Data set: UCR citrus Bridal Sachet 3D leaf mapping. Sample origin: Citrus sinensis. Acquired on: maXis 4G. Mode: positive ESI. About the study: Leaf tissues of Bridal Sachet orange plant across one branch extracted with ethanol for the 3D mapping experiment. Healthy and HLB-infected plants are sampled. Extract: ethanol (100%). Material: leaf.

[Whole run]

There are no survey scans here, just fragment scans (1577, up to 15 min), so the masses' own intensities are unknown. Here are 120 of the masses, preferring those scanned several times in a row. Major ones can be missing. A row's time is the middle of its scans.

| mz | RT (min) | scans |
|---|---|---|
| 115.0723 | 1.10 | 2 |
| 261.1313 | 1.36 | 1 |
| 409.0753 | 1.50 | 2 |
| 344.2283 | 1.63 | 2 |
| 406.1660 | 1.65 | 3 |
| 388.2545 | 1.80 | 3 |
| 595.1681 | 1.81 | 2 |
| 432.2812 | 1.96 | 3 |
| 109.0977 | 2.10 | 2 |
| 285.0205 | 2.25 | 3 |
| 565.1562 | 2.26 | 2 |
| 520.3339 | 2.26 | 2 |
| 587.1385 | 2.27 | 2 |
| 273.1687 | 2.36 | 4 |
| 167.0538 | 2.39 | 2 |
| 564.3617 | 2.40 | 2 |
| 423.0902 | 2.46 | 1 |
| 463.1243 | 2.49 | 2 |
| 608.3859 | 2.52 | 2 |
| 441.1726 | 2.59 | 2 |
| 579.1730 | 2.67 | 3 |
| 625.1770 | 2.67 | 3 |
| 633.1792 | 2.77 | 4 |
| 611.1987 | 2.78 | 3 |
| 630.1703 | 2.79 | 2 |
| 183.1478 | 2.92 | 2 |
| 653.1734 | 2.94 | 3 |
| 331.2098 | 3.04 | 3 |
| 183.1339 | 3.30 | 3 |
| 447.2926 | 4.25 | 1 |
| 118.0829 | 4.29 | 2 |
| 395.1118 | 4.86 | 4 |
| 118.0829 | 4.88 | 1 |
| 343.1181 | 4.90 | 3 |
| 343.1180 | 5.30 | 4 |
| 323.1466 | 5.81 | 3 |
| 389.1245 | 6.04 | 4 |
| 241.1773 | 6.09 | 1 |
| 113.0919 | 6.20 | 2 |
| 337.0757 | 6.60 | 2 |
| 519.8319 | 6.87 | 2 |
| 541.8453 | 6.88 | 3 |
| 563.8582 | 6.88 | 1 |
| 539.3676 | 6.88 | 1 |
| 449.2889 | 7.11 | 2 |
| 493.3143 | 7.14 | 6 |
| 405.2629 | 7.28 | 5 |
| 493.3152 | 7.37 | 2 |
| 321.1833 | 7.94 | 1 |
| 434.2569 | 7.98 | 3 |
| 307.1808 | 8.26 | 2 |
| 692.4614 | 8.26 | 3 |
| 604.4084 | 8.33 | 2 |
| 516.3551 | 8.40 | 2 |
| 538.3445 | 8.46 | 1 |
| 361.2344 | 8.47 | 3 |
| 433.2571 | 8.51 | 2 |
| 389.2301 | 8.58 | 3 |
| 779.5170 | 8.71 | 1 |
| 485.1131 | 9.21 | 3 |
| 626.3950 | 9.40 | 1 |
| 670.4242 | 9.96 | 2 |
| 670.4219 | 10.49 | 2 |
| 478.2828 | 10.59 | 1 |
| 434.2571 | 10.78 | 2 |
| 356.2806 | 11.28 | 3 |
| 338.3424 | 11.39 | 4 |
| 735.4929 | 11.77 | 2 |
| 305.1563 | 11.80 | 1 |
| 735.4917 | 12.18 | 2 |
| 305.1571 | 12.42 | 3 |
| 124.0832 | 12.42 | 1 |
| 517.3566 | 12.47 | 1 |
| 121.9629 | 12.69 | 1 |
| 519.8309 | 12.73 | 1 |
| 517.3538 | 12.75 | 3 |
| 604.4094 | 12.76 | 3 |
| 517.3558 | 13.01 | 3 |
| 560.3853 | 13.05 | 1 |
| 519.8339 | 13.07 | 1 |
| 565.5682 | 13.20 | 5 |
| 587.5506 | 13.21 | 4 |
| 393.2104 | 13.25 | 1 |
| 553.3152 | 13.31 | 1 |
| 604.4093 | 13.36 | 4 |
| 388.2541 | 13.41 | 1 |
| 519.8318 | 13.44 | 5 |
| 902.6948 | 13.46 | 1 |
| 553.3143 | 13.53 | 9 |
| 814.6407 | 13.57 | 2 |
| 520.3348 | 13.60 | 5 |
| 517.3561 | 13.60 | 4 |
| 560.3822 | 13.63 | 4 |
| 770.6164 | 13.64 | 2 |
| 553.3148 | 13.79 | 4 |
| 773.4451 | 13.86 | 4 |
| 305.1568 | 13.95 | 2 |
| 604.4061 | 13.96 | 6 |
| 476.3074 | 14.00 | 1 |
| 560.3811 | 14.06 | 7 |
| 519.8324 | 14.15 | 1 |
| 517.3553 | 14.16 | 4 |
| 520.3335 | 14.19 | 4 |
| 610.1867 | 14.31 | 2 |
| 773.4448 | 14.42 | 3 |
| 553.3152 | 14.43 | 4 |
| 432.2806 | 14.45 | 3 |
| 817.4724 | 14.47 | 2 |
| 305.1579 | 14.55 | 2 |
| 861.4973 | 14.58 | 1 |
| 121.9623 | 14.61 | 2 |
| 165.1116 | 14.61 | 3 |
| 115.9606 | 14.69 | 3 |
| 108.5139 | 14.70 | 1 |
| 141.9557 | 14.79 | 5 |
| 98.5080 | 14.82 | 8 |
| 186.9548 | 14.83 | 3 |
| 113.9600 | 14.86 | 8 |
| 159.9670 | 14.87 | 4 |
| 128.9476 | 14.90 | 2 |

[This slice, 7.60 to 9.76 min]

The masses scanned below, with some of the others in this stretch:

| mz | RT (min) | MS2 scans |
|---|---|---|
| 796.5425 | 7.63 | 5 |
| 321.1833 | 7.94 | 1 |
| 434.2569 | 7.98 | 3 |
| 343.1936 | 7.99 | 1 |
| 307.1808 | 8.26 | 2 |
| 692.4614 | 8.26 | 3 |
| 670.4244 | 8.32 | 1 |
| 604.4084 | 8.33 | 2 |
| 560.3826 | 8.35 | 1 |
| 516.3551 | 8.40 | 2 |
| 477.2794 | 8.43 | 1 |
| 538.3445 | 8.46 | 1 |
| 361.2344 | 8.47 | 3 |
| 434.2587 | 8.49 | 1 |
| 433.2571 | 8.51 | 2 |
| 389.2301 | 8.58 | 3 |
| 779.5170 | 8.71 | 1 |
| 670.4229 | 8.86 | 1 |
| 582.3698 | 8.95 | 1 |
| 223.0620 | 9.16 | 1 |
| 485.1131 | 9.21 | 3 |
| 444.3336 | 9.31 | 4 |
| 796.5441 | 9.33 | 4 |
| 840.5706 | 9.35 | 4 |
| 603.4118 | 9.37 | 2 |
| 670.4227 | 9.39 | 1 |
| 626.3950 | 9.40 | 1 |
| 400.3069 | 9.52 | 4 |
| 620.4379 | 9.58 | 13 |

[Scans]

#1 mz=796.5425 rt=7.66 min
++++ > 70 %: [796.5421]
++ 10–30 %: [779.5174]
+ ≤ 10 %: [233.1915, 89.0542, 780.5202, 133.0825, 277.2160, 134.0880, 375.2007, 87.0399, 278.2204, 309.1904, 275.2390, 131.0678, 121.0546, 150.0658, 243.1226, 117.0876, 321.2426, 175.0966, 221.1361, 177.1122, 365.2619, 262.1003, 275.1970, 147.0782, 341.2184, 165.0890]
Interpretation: [M+NH4]+ of C40H74O14; best candidate, uncertain: CCCCCCCCc1ccc(OCCOCCOCCOCCOCCOCCOCCOCCOCCOCCOCCOCCOCCO)cc1. A better scan would help confirm this.
Peaks: 796.5421 C40H78NO14+ precursor; 779.5174 C40H75O14+ (loss of NH3); 375.2007 C18H31O8+; 321.2426 C20H33O3+; 309.1904 C14H29O7+; 277.2160 C18H29O2+; 275.1970 C18H27O2+; 243.1226 C12H19O5+; 221.1361 C10H21O5+; 175.0966 C8H15O4+; 165.0890 C10H13O2+
Ranked candidates for C40H74O14 [M+NH4]+: 0.53 CCCCCCCCc1ccc(OCCOCCOCCOCCOCCOCCOCCOCCOCCOCCOCCOCCOCCO)cc1; 0.47 none of these

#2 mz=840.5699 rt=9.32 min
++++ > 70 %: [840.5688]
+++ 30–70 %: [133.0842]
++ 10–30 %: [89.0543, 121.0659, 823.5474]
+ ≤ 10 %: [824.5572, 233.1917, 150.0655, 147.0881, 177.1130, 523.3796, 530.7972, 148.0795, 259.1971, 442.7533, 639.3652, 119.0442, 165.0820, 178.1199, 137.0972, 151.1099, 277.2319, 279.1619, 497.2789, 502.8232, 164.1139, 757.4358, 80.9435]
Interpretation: Best ion formula, uncertain: C42H82NO15+. A better scan would help confirm this.

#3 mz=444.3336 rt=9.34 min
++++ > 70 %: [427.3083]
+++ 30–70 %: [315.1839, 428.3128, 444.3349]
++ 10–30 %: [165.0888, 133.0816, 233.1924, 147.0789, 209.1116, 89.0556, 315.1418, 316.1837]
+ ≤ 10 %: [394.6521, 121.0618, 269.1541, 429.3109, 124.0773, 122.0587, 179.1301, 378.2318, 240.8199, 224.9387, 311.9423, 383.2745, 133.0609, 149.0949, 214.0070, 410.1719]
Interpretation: Ion formula C24H46NO6+; adduct and structure open. A better scan would help confirm this.

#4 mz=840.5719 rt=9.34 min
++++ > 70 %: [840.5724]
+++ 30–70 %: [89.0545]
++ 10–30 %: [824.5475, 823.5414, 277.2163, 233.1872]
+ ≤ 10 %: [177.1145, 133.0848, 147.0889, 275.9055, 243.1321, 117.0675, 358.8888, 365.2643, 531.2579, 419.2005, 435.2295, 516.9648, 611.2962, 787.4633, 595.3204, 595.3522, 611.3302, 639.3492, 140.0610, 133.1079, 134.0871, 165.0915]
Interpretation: Best ion formula, uncertain: C42H82NO15+. A better scan would help confirm this.
Peaks: 840.5724 C42H82NO15+ precursor; 823.5414 C42H79O15+ (loss of NH3); 611.3302 C28H51O14+; 531.2579 C22H43O14+; 435.2295 C31H31O2+; 419.2005 C30H27O2+; 365.2643 C22H37O4+; 277.2163 C18H29O2+; 165.0915 C10H13O2+
Ranked candidates for C42H78O15 [M+NH4]+: 0.11 Triton X-100.14, CC(C)(C)CC(C)(C)c1ccc(OCCOCCOCCOCCOCCOCCOCCOCCOCCOCCOCCOCCOCCOCCO)cc1; 0.08 CCCCCCCCc1ccc(OCCOCCOCCOCCOCCOCCOCCOCCOCCOCCOCCOCCOCCOCCO)cc1; 0.81 none of these

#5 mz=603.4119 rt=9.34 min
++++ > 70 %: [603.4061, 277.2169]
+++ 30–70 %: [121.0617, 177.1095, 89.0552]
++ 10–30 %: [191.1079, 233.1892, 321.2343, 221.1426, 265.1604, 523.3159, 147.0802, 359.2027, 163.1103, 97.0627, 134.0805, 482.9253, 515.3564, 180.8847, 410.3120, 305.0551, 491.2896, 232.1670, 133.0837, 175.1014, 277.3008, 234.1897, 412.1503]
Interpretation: Best ion formula, uncertain: C32H59O10+. Some main peaks are unassigned, so the spectrum may be mixed.

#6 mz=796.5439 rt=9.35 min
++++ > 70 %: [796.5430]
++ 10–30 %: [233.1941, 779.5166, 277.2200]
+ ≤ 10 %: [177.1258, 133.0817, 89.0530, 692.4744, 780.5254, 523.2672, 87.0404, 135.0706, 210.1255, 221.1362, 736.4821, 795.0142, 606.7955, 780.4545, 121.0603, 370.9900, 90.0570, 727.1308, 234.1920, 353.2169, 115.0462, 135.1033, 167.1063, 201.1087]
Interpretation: Best ion formula, uncertain: C40H78NO14+. A better scan would help confirm this.

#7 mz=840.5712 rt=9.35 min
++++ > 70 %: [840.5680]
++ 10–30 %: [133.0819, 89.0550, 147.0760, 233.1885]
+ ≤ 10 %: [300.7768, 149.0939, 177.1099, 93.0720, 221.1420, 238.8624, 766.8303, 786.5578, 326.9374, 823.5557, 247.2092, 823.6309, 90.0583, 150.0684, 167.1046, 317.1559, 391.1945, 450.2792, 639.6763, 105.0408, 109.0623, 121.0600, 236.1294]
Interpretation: Best ion formula, uncertain: C42H82NO15+. A better scan would help confirm this.

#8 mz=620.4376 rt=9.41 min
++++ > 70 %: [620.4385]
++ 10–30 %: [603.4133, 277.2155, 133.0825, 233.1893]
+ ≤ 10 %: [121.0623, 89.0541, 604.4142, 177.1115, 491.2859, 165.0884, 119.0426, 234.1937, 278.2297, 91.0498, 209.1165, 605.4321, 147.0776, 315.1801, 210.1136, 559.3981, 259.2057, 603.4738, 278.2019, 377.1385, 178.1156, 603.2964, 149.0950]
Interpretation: [M+NH4]+ of C32H58O10; best candidate, uncertain: Igepal CA, CC(C)(C)CC(C)(C)c1ccc(OCCOCCOCCOCCOCCOCCOCCOCCOCCO)cc1. Class: Benzene and substituted derivatives.
Peaks: 620.4385 C32H62NO10+ precursor; 603.4133 C32H59O10+ (loss of NH3); 491.2859 C24H43O10+; 315.1801 C16H27O6+; 278.2297 C14H32NO4+; 277.2155 C18H29O2+; 259.2057 C18H27O+; 210.1136 C11H16NO3+; 209.1165 C12H17O3+
Ranked candidates for C32H58O10 [M+NH4]+: 0.56 Igepal CA, CC(C)(C)CC(C)(C)c1ccc(OCCOCCOCCOCCOCCOCCOCCOCCOCCO)cc1; 0.13 CCCCCCCCc1ccc(OCCOCCOCCOCCOCCOCCOCCOCCOCCO)cc1; 0.31 none of these

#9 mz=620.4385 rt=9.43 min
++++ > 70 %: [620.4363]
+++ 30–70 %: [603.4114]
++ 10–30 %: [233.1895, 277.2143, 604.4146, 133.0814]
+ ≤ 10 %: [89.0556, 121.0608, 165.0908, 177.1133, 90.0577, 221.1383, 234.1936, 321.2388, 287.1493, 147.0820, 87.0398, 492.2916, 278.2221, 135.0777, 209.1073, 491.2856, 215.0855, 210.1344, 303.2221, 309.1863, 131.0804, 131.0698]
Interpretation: [M+NH4]+ of C32H58O10; best candidate, uncertain: Igepal CA, CC(C)(C)CC(C)(C)c1ccc(OCCOCCOCCOCCOCCOCCOCCOCCOCCO)cc1. Class: Benzene and substituted derivatives.
Peaks: 620.4363 C32H62NO10+ precursor; 603.4114 C32H59O10+ (loss of NH3); 491.2856 C24H43O10+; 321.2388 C20H33O3+; 309.1863 C21H25O2+; 287.1493 C14H23O6+; 277.2143 C18H29O2+; 221.1383 C10H21O5+; 215.0855 C17H11+; 210.1344 C8H20NO5+; 165.0908 C10H13O2+
Ranked candidates for C32H58O10 [M+NH4]+: 0.57 Igepal CA, CC(C)(C)CC(C)(C)c1ccc(OCCOCCOCCOCCOCCOCCOCCOCCOCCO)cc1; 0.13 CCCCCCCCc1ccc(OCCOCCOCCOCCOCCOCCOCCOCCOCCO)cc1; 0.30 none of these

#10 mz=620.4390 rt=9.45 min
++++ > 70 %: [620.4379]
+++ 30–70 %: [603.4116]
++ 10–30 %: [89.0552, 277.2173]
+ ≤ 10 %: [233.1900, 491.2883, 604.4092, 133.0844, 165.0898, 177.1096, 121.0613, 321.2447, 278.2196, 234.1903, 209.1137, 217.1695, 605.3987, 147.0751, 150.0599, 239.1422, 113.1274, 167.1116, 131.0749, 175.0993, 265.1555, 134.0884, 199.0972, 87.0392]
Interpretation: [M+NH4]+ of C32H58O10; best candidate, uncertain: Igepal CA, CC(C)(C)CC(C)(C)c1ccc(OCCOCCOCCOCCOCCOCCOCCOCCOCCO)cc1. Class: Benzene and substituted derivatives.
Peaks: 620.4379 C32H62NO10+ precursor; 604.4092 C31H58NO10+ (loss of CH4); 603.4116 C32H59O10+ (loss of NH3); 277.2173 C18H29O2+; 239.1422 C17H19O+; 165.0898 C10H13O2+
Ranked candidates for C32H58O10 [M+NH4]+: 0.57 Igepal CA, CC(C)(C)CC(C)(C)c1ccc(OCCOCCOCCOCCOCCOCCOCCOCCOCCO)cc1; 0.13 CCCCCCCCc1ccc(OCCOCCOCCOCCOCCOCCOCCOCCOCCO)cc1; 0.30 none of these

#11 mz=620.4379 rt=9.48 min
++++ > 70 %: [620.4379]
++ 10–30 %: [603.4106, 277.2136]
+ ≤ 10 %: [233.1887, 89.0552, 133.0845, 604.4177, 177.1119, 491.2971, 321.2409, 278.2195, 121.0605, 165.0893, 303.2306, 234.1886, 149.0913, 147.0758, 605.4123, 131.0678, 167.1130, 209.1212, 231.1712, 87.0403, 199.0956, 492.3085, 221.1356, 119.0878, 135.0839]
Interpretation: [M+NH4]+ of C32H58O10; best candidate, uncertain: Igepal CA, CC(C)(C)CC(C)(C)c1ccc(OCCOCCOCCOCCOCCOCCOCCOCCOCCO)cc1. Class: Benzene and substituted derivatives.
Peaks: 620.4379 C32H62NO10+ precursor; 603.4106 C32H59O10+ (loss of NH3); 321.2409 C20H33O3+; 303.2306 C20H31O2+; 277.2136 C18H29O2+; 231.1712 C16H23O+; 199.0956 C10H15O4+; 165.0893 C10H13O2+
Ranked candidates for C32H58O10 [M+NH4]+: 0.57 Igepal CA, CC(C)(C)CC(C)(C)c1ccc(OCCOCCOCCOCCOCCOCCOCCOCCOCCO)cc1; 0.13 CCCCCCCCc1ccc(OCCOCCOCCOCCOCCOCCOCCOCCOCCO)cc1; 0.30 none of these

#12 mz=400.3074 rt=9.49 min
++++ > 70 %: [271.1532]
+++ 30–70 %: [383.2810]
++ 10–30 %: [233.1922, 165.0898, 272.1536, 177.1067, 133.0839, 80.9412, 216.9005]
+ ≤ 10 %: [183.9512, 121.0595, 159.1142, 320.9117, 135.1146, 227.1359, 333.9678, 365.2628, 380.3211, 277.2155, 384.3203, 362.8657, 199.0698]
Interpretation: Ion formula C22H42NO5+; adduct and structure open. A better scan would help confirm this.
Peaks: 383.2810 C22H39O5+ (loss of NH3); 271.1532 C14H23O5+; 165.0898 C10H13O2+

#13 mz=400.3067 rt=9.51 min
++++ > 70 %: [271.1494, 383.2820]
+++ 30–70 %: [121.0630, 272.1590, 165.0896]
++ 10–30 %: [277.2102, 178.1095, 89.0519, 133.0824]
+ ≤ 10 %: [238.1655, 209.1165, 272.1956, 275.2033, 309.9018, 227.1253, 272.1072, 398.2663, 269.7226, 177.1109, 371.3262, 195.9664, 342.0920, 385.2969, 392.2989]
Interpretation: Ion formula C22H42NO5+; adduct and structure open. A better scan would help confirm this. Some main peaks are unassigned, so the spectrum may be mixed.

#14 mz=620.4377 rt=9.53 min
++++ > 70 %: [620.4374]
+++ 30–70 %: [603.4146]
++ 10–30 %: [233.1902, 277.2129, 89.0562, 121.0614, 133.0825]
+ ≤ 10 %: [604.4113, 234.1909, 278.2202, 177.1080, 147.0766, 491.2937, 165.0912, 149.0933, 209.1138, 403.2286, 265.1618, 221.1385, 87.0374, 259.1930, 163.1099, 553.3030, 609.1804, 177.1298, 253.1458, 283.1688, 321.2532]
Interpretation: Ion formula C32H62NO10+; adduct and structure open. A better scan would help confirm this.

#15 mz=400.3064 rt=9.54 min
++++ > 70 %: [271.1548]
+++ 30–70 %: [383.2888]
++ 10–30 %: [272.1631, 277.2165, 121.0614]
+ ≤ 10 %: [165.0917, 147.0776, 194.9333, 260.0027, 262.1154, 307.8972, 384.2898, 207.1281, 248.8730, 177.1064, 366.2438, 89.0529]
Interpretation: Best ion formula, uncertain: C22H42NO5+.
Peaks: 271.1548 C14H23O5+; 165.0917 C10H13O2+

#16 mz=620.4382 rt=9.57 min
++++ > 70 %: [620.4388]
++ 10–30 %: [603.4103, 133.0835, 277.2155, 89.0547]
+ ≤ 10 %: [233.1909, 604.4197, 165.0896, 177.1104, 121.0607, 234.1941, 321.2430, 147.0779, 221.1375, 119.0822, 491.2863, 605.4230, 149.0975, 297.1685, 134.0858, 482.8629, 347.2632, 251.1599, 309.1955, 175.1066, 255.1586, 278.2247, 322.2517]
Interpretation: [M+NH4]+ of C32H58O10; best candidate, uncertain: Igepal CA, CC(C)(C)CC(C)(C)c1ccc(OCCOCCOCCOCCOCCOCCOCCOCCOCCO)cc1. Class: Benzene and substituted derivatives.
Peaks: 620.4388 C32H62NO10+ precursor; 603.4103 C32H59O10+ (loss of NH3); 491.2863 C24H43O10+; 322.2517 C23H32N+; 321.2430 C20H33O3+; 297.1685 C16H25O5+; 277.2155 C18H29O2+; 255.1586 C14H23O4+; 221.1375 C10H21O5+; 165.0896 C10H13O2+
Ranked candidates for C32H58O10 [M+NH4]+: 0.57 Igepal CA, CC(C)(C)CC(C)(C)c1ccc(OCCOCCOCCOCCOCCOCCOCCOCCOCCO)cc1; 0.13 CCCCCCCCc1ccc(OCCOCCOCCOCCOCCOCCOCCOCCOCCO)cc1; 0.30 none of these

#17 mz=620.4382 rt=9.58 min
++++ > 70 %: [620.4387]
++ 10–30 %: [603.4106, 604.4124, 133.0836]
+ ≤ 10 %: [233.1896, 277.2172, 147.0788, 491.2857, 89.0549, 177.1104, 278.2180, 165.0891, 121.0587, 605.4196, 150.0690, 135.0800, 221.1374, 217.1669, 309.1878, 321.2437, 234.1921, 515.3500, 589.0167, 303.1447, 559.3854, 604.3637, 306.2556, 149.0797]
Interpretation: [M+NH4]+ of C32H58O10; best candidate, uncertain: Igepal CA, CC(C)(C)CC(C)(C)c1ccc(OCCOCCOCCOCCOCCOCCOCCOCCOCCO)cc1. Class: Benzene and substituted derivatives.
Peaks: 620.4387 C32H62NO10+ precursor; 603.4106 C32H59O10+ (loss of NH3); 559.3854 C30H55O9+ (loss of C2H7NO); 491.2857 C24H43O10+; 309.1878 C14H29O7+; 303.1447 C14H23O7+; 277.2172 C18H29O2+; 221.1374 C10H21O5+; 165.0891 C10H13O2+; 147.0788 C10H11O+; 135.0800 C9H11O+
Ranked candidates for C32H58O10 [M+NH4]+: 0.57 Igepal CA, CC(C)(C)CC(C)(C)c1ccc(OCCOCCOCCOCCOCCOCCOCCOCCOCCO)cc1; 0.13 CCCCCCCCc1ccc(OCCOCCOCCOCCOCCOCCOCCOCCOCCO)cc1; 0.30 none of these

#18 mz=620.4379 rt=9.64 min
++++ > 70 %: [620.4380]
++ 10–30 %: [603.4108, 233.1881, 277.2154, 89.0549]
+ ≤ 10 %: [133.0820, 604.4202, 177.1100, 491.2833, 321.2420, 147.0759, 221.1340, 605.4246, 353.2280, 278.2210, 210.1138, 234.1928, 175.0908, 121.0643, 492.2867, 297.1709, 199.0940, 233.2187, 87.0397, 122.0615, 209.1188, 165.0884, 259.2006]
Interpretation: [M+NH4]+ of C32H58O10; best candidate, uncertain: Igepal CA, CC(C)(C)CC(C)(C)c1ccc(OCCOCCOCCOCCOCCOCCOCCOCCOCCO)cc1. Class: Benzene and substituted derivatives.
Peaks: 620.4380 C32H62NO10+ precursor; 603.4108 C32H59O10+ (loss of NH3); 491.2833 C24H43O10+; 321.2420 C20H33O3+; 277.2154 C18H29O2+; 199.0940 C10H15O4+
Ranked candidates for C32H58O10 [M+NH4]+: 0.58 Igepal CA, CC(C)(C)CC(C)(C)c1ccc(OCCOCCOCCOCCOCCOCCOCCOCCOCCO)cc1; 0.13 CCCCCCCCc1ccc(OCCOCCOCCOCCOCCOCCOCCOCCOCCO)cc1; 0.29 none of these

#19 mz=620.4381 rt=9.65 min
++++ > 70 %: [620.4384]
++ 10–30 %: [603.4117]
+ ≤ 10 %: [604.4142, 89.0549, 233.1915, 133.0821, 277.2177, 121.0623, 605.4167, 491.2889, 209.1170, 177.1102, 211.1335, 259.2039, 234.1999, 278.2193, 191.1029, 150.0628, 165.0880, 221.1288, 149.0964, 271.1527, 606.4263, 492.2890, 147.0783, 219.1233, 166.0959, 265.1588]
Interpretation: [M+NH4]+ of C32H58O10; best candidate, uncertain: Igepal CA, CC(C)(C)CC(C)(C)c1ccc(OCCOCCOCCOCCOCCOCCOCCOCCOCCO)cc1. Class: Benzene and substituted derivatives.
Peaks: 620.4384 C32H62NO10+ precursor; 603.4117 C32H59O10+ (loss of NH3); 277.2177 C18H29O2+; 271.1527 C14H23O5+; 259.2039 C18H27O+; 211.1335 C12H19O3+; 209.1170 C12H17O3+; 149.0964 C10H13O+
Ranked candidates for C32H58O10 [M+NH4]+: 0.57 Igepal CA, CC(C)(C)CC(C)(C)c1ccc(OCCOCCOCCOCCOCCOCCOCCOCCOCCO)cc1; 0.13 CCCCCCCCc1ccc(OCCOCCOCCOCCOCCOCCOCCOCCOCCO)cc1; 0.30 none of these

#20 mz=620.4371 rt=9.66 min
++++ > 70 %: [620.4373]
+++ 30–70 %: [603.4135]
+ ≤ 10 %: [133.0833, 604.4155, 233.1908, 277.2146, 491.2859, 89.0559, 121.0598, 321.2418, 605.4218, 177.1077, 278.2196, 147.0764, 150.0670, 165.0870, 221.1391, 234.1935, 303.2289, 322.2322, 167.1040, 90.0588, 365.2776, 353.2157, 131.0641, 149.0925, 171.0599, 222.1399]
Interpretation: [M+NH4]+ of C32H58O10; best candidate, uncertain: Igepal CA, CC(C)(C)CC(C)(C)c1ccc(OCCOCCOCCOCCOCCOCCOCCOCCOCCO)cc1. Class: Benzene and substituted derivatives.
Peaks: 620.4373 C32H62NO10+ precursor; 603.4135 C32H59O10+ (loss of NH3); 491.2859 C24H43O10+; 321.2418 C20H33O3+; 303.2289 C20H31O2+; 277.2146 C18H29O2+; 221.1391 C10H21O5+
Ranked candidates for C32H58O10 [M+NH4]+: 0.58 Igepal CA, CC(C)(C)CC(C)(C)c1ccc(OCCOCCOCCOCCOCCOCCOCCOCCOCCO)cc1; 0.13 CCCCCCCCc1ccc(OCCOCCOCCOCCOCCOCCOCCOCCOCCO)cc1; 0.29 none of these

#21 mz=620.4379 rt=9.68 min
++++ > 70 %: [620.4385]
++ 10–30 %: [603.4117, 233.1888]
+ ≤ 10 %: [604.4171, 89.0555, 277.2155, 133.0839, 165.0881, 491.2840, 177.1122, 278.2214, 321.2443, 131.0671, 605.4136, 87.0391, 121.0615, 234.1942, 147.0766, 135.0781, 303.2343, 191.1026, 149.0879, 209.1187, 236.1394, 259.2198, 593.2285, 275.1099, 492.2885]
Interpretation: [M+NH4]+ of C32H58O10; best candidate, uncertain: Igepal CA, CC(C)(C)CC(C)(C)c1ccc(OCCOCCOCCOCCOCCOCCOCCOCCOCCO)cc1. Class: Benzene and substituted derivatives.
Peaks: 620.4385 C32H62NO10+ precursor; 603.4117 C32H59O10+ (loss of NH3); 491.2840 C24H43O10+; 277.2155 C18H29O2+
Ranked candidates for C32H58O10 [M+NH4]+: 0.58 Igepal CA, CC(C)(C)CC(C)(C)c1ccc(OCCOCCOCCOCCOCCOCCOCCOCCOCCO)cc1; 0.13 CCCCCCCCc1ccc(OCCOCCOCCOCCOCCOCCOCCOCCOCCO)cc1; 0.29 none of these

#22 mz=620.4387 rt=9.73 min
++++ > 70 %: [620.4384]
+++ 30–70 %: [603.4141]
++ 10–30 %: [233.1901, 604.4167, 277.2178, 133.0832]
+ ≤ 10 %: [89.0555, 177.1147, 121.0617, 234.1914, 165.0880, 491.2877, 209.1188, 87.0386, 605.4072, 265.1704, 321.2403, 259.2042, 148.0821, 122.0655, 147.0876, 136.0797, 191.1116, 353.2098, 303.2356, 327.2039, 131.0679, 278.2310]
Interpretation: Ion formula C32H62NO10+; adduct and structure open. A better scan would help confirm this.

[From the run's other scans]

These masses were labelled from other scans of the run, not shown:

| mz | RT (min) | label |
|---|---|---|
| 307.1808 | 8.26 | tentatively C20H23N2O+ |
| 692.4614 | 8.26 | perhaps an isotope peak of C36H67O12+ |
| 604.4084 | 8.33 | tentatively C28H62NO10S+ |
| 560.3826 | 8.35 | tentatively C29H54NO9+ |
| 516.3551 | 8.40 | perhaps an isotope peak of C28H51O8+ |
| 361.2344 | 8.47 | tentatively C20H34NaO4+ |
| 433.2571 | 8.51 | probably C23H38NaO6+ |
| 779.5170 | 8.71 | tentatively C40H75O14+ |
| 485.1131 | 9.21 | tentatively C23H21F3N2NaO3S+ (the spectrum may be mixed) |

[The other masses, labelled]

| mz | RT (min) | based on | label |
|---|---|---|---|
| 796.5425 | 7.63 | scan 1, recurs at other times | tentatively CCCCCCCCc1ccc(OCCOCCOCCOCCOCCOCCOCCOCCOCCOCCOCCOCCOCCO)cc1, C40H74O14 [M+NH4]+, usually a lab contaminant (perhaps background, or a peak's tail) |
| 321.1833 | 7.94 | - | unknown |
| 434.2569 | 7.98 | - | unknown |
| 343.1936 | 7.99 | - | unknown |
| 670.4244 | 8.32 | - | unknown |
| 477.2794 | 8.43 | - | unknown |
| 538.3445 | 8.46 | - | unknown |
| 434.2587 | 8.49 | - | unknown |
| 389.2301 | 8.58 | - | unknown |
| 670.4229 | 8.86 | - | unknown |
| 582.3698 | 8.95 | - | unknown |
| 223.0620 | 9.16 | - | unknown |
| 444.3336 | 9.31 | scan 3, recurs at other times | probably C24H46NO6+ (perhaps background, or a peak's tail) |
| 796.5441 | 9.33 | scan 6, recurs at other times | tentatively C40H78NO14+ (perhaps background, or a peak's tail) |
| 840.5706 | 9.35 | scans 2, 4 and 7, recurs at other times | tentatively C42H82NO15+ (perhaps background, or a peak's tail) |
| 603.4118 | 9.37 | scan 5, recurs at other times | tentatively C32H59O10+ (the spectrum may be mixed) (perhaps background, or a peak's tail) |
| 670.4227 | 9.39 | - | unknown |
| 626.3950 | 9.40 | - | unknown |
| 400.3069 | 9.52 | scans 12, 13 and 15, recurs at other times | probably C22H42NO5+ (perhaps background, or a peak's tail) |
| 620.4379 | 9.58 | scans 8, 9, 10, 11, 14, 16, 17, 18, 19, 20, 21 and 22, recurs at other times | tentatively Igepal CA, C32H58O10 [M+NH4]+, usually a lab contaminant (perhaps background, or a peak's tail) |